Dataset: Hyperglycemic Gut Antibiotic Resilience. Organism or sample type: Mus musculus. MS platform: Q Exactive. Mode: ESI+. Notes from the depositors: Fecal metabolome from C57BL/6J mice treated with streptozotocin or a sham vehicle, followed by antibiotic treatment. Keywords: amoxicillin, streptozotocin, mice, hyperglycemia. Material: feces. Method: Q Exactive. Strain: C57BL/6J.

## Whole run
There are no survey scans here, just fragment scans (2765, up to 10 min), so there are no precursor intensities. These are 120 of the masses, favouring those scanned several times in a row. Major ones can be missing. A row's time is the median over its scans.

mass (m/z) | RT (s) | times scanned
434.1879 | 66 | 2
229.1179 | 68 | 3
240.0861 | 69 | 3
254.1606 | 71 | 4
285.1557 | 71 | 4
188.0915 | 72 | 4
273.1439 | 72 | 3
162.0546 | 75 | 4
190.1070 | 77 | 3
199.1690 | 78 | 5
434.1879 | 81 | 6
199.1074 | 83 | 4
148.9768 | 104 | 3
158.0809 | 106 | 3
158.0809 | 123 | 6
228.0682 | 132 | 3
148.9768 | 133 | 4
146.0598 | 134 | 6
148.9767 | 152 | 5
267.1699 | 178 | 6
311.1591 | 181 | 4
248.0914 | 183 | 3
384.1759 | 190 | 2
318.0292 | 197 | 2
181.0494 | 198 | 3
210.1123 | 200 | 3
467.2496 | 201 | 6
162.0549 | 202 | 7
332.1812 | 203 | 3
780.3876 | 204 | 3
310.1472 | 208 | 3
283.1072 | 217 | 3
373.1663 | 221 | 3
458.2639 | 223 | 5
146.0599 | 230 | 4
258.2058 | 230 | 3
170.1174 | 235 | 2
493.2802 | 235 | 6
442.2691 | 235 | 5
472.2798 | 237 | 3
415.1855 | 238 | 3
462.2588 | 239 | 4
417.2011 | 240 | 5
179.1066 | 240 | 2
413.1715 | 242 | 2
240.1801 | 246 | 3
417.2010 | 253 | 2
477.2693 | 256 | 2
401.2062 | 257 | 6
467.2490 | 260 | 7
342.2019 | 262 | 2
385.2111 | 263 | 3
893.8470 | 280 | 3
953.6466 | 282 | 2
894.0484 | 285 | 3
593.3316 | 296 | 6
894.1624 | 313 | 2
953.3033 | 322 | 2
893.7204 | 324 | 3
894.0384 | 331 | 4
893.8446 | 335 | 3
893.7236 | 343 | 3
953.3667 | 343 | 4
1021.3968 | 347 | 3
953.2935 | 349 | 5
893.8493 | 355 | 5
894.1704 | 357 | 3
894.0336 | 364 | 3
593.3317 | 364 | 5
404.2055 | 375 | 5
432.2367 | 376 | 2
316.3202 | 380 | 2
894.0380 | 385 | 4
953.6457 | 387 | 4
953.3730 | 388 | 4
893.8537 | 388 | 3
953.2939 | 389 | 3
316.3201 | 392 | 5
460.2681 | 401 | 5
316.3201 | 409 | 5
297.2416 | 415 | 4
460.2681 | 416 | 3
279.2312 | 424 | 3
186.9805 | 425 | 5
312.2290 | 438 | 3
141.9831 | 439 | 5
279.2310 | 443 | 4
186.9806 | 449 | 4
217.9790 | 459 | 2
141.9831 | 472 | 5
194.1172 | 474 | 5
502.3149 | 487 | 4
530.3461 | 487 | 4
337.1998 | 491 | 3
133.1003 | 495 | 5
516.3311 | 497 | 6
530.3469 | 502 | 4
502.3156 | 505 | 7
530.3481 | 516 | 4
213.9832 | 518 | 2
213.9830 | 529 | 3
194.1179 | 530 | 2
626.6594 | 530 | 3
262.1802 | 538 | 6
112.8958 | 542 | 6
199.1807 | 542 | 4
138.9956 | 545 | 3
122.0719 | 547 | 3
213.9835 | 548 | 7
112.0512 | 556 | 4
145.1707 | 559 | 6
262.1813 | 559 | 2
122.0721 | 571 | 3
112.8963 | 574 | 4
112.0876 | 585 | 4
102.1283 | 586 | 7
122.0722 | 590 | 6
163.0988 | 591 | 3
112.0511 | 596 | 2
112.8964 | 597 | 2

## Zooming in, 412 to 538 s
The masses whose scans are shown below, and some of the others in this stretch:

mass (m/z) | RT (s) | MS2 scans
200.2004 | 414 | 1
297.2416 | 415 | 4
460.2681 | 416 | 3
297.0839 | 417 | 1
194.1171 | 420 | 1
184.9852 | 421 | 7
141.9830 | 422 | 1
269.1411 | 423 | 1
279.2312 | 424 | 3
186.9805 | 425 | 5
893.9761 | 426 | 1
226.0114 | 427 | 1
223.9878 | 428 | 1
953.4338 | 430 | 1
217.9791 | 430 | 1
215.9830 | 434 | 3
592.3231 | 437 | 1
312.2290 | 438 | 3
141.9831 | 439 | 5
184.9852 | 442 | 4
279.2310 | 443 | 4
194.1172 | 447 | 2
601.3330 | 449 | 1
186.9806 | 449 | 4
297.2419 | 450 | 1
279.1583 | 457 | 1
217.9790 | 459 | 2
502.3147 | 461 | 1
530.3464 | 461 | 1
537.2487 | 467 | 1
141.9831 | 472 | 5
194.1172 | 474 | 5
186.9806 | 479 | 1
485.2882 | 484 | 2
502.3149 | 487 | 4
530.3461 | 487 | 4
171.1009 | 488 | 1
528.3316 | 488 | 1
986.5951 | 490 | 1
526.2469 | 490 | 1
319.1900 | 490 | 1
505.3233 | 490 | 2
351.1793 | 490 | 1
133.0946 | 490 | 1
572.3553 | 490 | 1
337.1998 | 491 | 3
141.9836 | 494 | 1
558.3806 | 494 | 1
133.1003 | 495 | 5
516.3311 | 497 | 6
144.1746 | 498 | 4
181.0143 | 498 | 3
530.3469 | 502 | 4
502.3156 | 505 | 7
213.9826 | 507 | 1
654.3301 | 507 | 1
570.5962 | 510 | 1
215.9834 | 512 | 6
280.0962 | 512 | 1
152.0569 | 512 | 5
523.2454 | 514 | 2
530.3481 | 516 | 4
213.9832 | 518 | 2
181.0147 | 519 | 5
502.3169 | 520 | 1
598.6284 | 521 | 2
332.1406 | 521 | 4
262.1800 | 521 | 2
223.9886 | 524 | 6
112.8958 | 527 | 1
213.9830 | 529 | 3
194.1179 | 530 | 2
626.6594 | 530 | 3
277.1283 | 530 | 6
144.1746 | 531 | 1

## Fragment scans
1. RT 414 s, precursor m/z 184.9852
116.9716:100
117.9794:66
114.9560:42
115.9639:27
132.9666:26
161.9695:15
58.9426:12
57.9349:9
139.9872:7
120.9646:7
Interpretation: Likely inorganic or metal-containing ion. Estimated probability 0.80.

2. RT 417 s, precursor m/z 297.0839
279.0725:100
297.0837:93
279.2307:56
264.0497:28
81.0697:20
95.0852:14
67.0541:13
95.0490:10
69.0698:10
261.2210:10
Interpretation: [M+H]+ of C14H11F3N2O2; best candidate, uncertain: Flunixin, Cc1c(Nc2ncccc2C(=O)O)cccc1C(F)(F)F. Estimated probability 0.58. Class: Benzene and substituted derivatives.
Ranked candidates for C14H11F3N2O2 [M+H]+:
- 58% Flunixin, Cc1c(Nc2ncccc2C(=O)O)cccc1C(F)(F)F
- 4% Cc1ccc(C(F)(F)F)cc1Nc1ncccc1C(=O)O
- 38% something else
Annotated peaks:
- 67.0541 C5H7+
- 69.0698 C5H9+
- 81.0697 C6H9+
- 95.0490 C6H7O+
- 95.0852 C7H11+
- 264.0497 C13H7F3N2O+•
- 279.0725 C14H10F3N2O+
- 297.0837 C14H12F3N2O2+ (precursor)

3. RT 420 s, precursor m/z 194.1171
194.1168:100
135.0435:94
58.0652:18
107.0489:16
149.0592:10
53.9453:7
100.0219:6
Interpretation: [M]+ of C11H16NO2; best candidate, uncertain: (4-carboxyphenyl)methyl-trimethylazanium, C[N+](C)(C)Cc1ccc(C(=O)O)cc1. Estimated probability 0.57.
Ranked candidates for C11H16NO2 [M]+:
- 57% (4-carboxyphenyl)methyl-trimethylazanium, C[N+](C)(C)Cc1ccc(C(=O)O)cc1
- 6% (3-carboxyphenyl)methyl-trimethylazanium, C[N+](C)(C)Cc1cccc(C(=O)O)c1
- 37% something else
Annotated peaks:
- 58.0652 C3H8N+
- 107.0489 C7H7O+
- 135.0435 C8H7O2+
- 149.0592 C9H9O2+
- 194.1168 C11H16NO2+ (precursor)

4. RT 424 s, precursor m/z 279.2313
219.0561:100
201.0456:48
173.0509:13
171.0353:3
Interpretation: The ion is C18H31O2+. This scan alone may not settle the call.

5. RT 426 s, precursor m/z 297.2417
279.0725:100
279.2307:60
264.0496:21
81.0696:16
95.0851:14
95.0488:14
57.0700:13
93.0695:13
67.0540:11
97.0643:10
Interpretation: The ion is C18H33O3+. Estimated probability 0.96.
Annotated peaks:
- 57.0700 C4H9+
- 67.0540 C5H7+
- 81.0696 C6H9+
- 93.0695 C7H9+
- 95.0488 C6H7O+
- 95.0851 C7H11+
- 97.0643 C6H9O+
- 279.2307 C18H31O2+

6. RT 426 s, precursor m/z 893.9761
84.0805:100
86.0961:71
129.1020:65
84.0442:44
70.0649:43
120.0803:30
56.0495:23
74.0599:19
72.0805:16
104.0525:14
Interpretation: Small ions: 129.1020 C6H13N2O+, 120.0803 C8H10N+, 86.0961 C5H12N+, 84.0805 C5H10N+, 84.0442 C4H6NO+, 74.0599 C3H8NO+, 72.0805 C4H10N+, 70.0649 C4H8N+, 56.0495 C3H6N+. Possible markers: 120.0803 (phenylalanine immonium), 86.0961 (leucine or isoleucine immonium), 84.0805 (lysine or pipecolate immonium).

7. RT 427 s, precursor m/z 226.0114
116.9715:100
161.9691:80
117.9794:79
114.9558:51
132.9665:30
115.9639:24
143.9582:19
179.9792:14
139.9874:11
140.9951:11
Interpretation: Likely inorganic or metal-containing ion. Estimated probability 0.80.

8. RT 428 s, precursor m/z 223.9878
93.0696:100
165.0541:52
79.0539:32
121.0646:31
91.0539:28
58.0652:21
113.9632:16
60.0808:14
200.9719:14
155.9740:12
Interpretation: Unknown.

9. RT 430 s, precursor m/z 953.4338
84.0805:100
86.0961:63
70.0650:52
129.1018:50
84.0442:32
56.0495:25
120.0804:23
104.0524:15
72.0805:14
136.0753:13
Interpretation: Small ions: 120.0804 C8H10N+, 86.0961 C5H12N+, 84.0805 C5H10N+, 84.0442 C4H6NO+, 72.0805 C4H10N+, 70.0650 C4H8N+, 56.0495 C3H6N+. Possible markers: 120.0804 (phenylalanine immonium), 86.0961 (leucine or isoleucine immonium), 84.0805 (lysine or pipecolate immonium).

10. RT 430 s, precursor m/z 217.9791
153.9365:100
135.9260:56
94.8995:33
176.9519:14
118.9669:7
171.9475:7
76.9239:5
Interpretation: Likely inorganic or metal-containing ion. Estimated probability 0.80.

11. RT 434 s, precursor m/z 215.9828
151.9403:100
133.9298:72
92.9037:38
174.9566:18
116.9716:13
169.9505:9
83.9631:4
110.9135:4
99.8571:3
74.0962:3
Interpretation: Likely inorganic or metal-containing ion. Estimated probability 0.80.

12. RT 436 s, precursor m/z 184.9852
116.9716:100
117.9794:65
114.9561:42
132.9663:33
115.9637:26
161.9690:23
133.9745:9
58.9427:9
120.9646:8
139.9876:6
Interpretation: Likely inorganic or metal-containing ion. Estimated probability 0.80.

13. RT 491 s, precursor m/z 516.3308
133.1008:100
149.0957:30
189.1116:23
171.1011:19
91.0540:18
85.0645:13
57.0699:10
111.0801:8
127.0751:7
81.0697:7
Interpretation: Likely formula C30H42O6 ([M+NH4]+, ion C30H46NO6+). Estimated probability 0.75.
Annotated peaks:
- 57.0699 C4H9+
- 81.0697 C6H9+
- 85.0645 C5H9O+
- 91.0540 C7H7+
- 111.0801 C7H11O+
- 127.0751 C7H11O2+
- 133.1008 C10H13+
- 149.0957 C10H13O+
- 171.1011 C9H15O3+
- 189.1116 C9H17O4+

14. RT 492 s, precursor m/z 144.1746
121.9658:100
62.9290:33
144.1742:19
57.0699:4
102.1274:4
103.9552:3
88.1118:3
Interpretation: Best ion formula, uncertain: C9H22N+. Much of the strong signal is not assigned to this ion.

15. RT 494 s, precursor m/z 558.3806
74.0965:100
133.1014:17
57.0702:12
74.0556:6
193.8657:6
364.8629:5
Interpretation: Best ion formula, uncertain: C33H52NO6+. This scan alone may not settle the call. Estimated probability 0.61.
Annotated peaks:
- 57.0702 C4H9+
- 74.0965 C4H12N+
- 133.1014 C10H13+

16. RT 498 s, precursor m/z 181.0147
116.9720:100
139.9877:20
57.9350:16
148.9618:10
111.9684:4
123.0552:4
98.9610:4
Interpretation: Likely inorganic or metal-containing ion. Estimated probability 0.80.

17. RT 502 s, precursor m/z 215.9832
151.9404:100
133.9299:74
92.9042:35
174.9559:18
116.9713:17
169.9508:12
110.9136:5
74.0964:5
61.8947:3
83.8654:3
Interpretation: Likely inorganic or metal-containing ion. Estimated probability 0.80.

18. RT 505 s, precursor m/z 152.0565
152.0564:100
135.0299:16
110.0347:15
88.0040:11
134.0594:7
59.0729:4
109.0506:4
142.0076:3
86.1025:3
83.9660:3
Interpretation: The ion is C5H6N5O+.

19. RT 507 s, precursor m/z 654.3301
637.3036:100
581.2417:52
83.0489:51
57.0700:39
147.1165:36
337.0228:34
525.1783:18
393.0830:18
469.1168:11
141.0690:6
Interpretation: [M+NH4]+ of C33H50O8P2; best candidate, uncertain: CC(C)(C)c1ccc(OP2(=O)OCC3(CO2)COP(=O)(Oc2ccc(C(C)(C)C)cc2C(C)(C)C)OC3)c(C(C)(C)C)c1. Estimated probability 0.51.
Ranked candidates for C33H50O8P2 [M+NH4]+:
- 51% CC(C)(C)c1ccc(OP2(=O)OCC3(CO2)COP(=O)(Oc2ccc(C(C)(C)C)cc2C(C)(C)C)OC3)c(C(C)(C)C)c1
- 49% something else
Annotated peaks:
- 57.0700 C4H9+
- 83.0489 C5H7O+
- 141.0690 C11H9+
- 147.1165 C11H15+
- 337.0228 C11H15O8P2+
- 393.0830 C15H23O8P2+
- 469.1168 C21H27O8P2+
- 525.1783 C25H35O8P2+
- 581.2417 C29H43O8P2+
- 637.3036 C33H51O8P2+

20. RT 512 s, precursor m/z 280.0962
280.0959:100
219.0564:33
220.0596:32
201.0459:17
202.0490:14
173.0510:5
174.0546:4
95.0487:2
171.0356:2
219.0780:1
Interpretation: Likely calcium adduct ion: CaC11H18N3O3+. Estimated probability 0.67.

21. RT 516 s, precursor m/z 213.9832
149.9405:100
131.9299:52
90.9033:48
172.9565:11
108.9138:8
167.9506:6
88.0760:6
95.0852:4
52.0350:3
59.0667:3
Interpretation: Likely inorganic or metal-containing ion. Estimated probability 0.80.

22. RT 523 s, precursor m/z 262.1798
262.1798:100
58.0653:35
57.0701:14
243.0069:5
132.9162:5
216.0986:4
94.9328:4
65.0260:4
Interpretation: The ion is C16H24NO2+. Estimated probability 0.97.
Ranked candidates for C16H25NO3 [M+H-H2O]+:
- 20% Axomadol, COc1cccc(C2(O)CC(O)CCC2CN(C)C)c1
- 80% something else
Annotated peaks:
- 57.0701 C4H9+
- 58.0653 C3H8N+
- 65.0260 C4H3N+•
- 262.1798 C16H24NO2+ (precursor)

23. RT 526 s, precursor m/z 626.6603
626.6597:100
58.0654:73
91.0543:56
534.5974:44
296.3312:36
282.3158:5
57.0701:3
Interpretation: [M]+ of C44H84N; a weak lead is benzyl-methyl-dioctadecylazanium, CCCCCCCCCCCCCCCCCC[N+](C)(CCCCCCCCCCCCCCCCCC)Cc1ccccc1 or something close to it. Estimated probability 0.67.
Annotated peaks:
- 57.0701 C4H9+
- 58.0654 C3H8N+
- 91.0543 C7H7+
- 282.3158 C19H40N+
- 296.3312 C20H42N+
- 534.5974 C37H76N+
- 626.6597 C44H84N+ (precursor)

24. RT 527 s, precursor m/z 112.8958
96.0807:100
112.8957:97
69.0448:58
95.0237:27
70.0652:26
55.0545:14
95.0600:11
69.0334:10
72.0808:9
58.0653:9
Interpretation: Unknown.

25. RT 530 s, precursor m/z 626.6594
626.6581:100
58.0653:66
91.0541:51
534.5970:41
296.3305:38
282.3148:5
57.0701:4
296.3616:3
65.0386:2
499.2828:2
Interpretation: [M]+ of C44H84N; a weak lead is benzyl-methyl-dioctadecylazanium, CCCCCCCCCCCCCCCCCC[N+](C)(CCCCCCCCCCCCCCCCCC)Cc1ccccc1 or something close to it. Estimated probability 0.67.
Annotated peaks:
- 57.0701 C4H9+
- 58.0653 C3H8N+
- 91.0541 C7H7+
- 282.3148 C19H40N+
- 296.3305 C20H42N+
- 534.5970 C37H76N+
- 626.6581 C44H84N+ (precursor)

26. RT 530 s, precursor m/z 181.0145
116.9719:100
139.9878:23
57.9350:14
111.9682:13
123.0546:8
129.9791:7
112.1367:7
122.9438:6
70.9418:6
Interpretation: Likely inorganic or metal-containing ion. Estimated probability 0.80.

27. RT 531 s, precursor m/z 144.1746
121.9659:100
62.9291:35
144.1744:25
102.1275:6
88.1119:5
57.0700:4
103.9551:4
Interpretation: Best ion formula, uncertain: C9H22N+. Much of the strong signal is not assigned to this ion.

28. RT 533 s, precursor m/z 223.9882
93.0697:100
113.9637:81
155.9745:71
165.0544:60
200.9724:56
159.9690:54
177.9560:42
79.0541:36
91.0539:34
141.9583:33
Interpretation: Likely inorganic or metal-containing ion. Estimated probability 0.80.

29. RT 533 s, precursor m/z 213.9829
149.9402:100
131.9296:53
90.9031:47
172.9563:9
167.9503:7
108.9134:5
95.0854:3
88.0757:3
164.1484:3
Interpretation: Likely inorganic or metal-containing ion. Estimated probability 0.80.

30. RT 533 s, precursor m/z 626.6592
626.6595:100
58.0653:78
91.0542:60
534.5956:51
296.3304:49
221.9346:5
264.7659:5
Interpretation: [M]+ of C44H84N; a weak lead is benzyl-methyl-dioctadecylazanium, CCCCCCCCCCCCCCCCCC[N+](C)(CCCCCCCCCCCCCCCCCC)Cc1ccccc1 or something close to it. Estimated probability 0.67. Class: Benzene and substituted derivatives.
Annotated peaks:
- 58.0653 C3H8N+
- 91.0542 C7H7+
- 296.3304 C20H42N+
- 534.5956 C37H76N+
- 626.6595 C44H84N+ (precursor)

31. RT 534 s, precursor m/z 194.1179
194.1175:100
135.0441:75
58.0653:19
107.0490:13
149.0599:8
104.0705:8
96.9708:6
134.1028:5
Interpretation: [M]+ of C11H16NO2; best candidate, uncertain: (4-carboxyphenyl)methyl-trimethylazanium, C[N+](C)(C)Cc1ccc(C(=O)O)cc1. Estimated probability 0.56.
Ranked candidates for C11H16NO2 [M]+:
- 56% (4-carboxyphenyl)methyl-trimethylazanium, C[N+](C)(C)Cc1ccc(C(=O)O)cc1
- 6% (3-carboxyphenyl)methyl-trimethylazanium, C[N+](C)(C)Cc1cccc(C(=O)O)c1
- 38% something else
Annotated peaks:
- 58.0653 C3H8N+
- 104.0705 C4H10NO2+
- 107.0490 C7H7O+
- 135.0441 C8H7O2+
- 149.0599 C9H9O2+
- 194.1175 C11H16NO2+ (precursor)

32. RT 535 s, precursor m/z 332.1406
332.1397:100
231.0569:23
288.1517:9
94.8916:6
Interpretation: Best ion formula, uncertain: C19H23ClNO2+. Estimated probability 0.60.
Ranked candidates for C19H22ClNO2 [M+H]+:
- 6% COc1ccc(CN2CCC(O)CC2)cc1-c1cccc(Cl)c1
- 5% COc1cc(CN2CCC(O)CC2)ccc1-c1ccc(Cl)cc1
- 89% something else
Annotated peaks:
- 231.0569 C14H12ClO+
- 288.1517 C18H23ClN+
- 332.1397 C19H23ClNO2+ (precursor)

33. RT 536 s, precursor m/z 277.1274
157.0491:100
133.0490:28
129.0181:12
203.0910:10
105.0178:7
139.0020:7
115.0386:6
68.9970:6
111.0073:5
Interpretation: [M+H]+, C12H20O7, CCOC(=O)CC(O)(CC(=O)OCC)C(=O)OCC, Triethyl citrate [level 2] Isomers are not excluded.
Annotated peaks:
- 68.9970 C3HO2+
- 105.0178 C3H5O4+
- 111.0073 C5H3O3+
- 115.0386 C5H7O3+
- 129.0181 C5H5O4+
- 133.0490 C5H9O4+
- 157.0491 C7H9O4+
- 203.0910 C9H15O5+

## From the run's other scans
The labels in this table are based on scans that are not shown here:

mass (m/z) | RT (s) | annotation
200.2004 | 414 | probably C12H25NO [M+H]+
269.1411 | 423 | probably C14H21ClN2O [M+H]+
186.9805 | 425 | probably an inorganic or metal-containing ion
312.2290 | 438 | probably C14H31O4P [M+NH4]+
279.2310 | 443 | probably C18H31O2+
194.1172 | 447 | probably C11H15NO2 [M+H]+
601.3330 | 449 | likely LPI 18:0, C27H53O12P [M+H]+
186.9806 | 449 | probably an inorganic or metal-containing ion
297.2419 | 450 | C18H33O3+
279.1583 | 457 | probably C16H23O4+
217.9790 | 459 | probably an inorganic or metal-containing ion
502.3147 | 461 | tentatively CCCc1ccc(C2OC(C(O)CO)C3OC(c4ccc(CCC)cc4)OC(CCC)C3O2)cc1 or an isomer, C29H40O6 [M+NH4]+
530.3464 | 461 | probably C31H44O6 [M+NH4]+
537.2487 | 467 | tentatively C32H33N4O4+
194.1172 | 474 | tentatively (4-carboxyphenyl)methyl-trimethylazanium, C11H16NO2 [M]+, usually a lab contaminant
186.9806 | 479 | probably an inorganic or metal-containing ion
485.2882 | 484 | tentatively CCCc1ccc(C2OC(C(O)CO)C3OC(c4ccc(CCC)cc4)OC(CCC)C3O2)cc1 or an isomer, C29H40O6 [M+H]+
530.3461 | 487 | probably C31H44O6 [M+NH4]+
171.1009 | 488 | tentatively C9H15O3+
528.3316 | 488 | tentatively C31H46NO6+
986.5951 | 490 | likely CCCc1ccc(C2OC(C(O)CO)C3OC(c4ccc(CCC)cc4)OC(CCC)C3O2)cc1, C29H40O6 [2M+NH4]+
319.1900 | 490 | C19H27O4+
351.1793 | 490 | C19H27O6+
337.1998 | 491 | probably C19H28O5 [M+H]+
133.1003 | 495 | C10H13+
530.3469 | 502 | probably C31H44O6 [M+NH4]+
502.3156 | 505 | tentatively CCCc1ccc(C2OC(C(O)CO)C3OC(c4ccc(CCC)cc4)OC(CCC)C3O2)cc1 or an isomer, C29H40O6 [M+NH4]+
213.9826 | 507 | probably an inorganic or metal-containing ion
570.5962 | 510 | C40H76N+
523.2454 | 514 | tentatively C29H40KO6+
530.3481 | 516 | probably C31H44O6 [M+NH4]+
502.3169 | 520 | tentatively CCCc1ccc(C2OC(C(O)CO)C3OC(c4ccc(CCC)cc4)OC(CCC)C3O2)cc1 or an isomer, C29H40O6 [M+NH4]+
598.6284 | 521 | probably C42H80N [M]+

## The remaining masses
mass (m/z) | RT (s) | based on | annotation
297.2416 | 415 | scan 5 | C18H33O3+
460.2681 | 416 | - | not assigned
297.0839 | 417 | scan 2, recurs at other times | tentatively Flunixin, C14H11F3N2O2 [M+H]+ (perhaps background, or a peak's tail)
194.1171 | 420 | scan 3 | tentatively (4-carboxyphenyl)methyl-trimethylazanium, C11H16NO2 [M]+, usually a lab contaminant
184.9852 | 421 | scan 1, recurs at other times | probably an inorganic or metal-containing ion (perhaps background, or a peak's tail)
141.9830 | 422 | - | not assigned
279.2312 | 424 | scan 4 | probably C18H31O2+
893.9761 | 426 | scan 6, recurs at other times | not assigned (perhaps background, or a peak's tail)
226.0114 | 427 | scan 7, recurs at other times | probably an inorganic or metal-containing ion (perhaps background, or a peak's tail)
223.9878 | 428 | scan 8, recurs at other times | not assigned (perhaps background, or a peak's tail)
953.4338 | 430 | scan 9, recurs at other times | not assigned (perhaps background, or a peak's tail)
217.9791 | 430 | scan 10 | probably an inorganic or metal-containing ion
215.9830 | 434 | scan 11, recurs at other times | probably an inorganic or metal-containing ion (perhaps background, or a peak's tail)
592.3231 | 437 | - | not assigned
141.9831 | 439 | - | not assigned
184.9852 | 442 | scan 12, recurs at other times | probably an inorganic or metal-containing ion (perhaps background, or a peak's tail)
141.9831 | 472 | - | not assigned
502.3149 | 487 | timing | probably [M+NH4]+ of the molecule that gives 986.5951 (C29H40O6)
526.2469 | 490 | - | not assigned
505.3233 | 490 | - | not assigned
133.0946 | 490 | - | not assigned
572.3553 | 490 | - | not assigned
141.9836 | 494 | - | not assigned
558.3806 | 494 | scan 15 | tentatively C33H52NO6+
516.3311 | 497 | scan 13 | probably C30H42O6 [M+NH4]+
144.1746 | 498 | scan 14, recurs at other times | tentatively C9H22N+ (the spectrum may be mixed) (perhaps background, or a peak's tail)
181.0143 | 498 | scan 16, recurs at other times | probably an inorganic or metal-containing ion (perhaps background, or a peak's tail)
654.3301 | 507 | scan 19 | tentatively CC(C)(C)c1ccc(OP2(=O)OCC3(CO2)COP(=O)(Oc2ccc(C(C)(C)C)cc2C(C)(C)C)OC3)c(C(C)(C)C)c1, C33H50O8P2 [M+NH4]+, usually a lab contaminant
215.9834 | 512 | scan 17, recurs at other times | probably an inorganic or metal-containing ion (perhaps background, or a peak's tail)
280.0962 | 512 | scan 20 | probably a calcium adduct ion
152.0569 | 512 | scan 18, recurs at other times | probably C5H6N5O+ (perhaps background, or a peak's tail)
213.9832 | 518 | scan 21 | probably an inorganic or metal-containing ion
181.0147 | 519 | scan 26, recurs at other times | probably an inorganic or metal-containing ion (perhaps background, or a peak's tail)
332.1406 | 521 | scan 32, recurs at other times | tentatively C19H23ClNO2+ (perhaps background, or a peak's tail)
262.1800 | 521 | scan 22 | C16H24NO2+
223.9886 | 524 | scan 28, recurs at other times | probably an inorganic or metal-containing ion (perhaps background, or a peak's tail)
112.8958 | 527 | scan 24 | not assigned
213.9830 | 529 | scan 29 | probably an inorganic or metal-containing ion
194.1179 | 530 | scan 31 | tentatively (4-carboxyphenyl)methyl-trimethylazanium, C11H16NO2 [M]+, usually a lab contaminant
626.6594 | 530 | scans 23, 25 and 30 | tentatively benzyl-methyl-dioctadecylazanium or an isomer, C44H84N [M]+, usually a lab contaminant
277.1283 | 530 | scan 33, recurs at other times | putatively Triethyl citrate, C12H20O7 [M+H]+, usually a lab contaminant (perhaps background, or a peak's tail)
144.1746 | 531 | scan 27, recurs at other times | tentatively C9H22N+ (the spectrum may be mixed) (perhaps background, or a peak's tail)

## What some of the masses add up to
- At 490 s, 2 masses probably come from one molecule, likely CCCc1ccc(C2OC(C(O)CO)C3OC(c4ccc(CCC)cc4)OC(CCC)C3O2)cc1 (C29H40O6): 986.5951 [2M+NH4]+ and 502.3149 [M+NH4]+.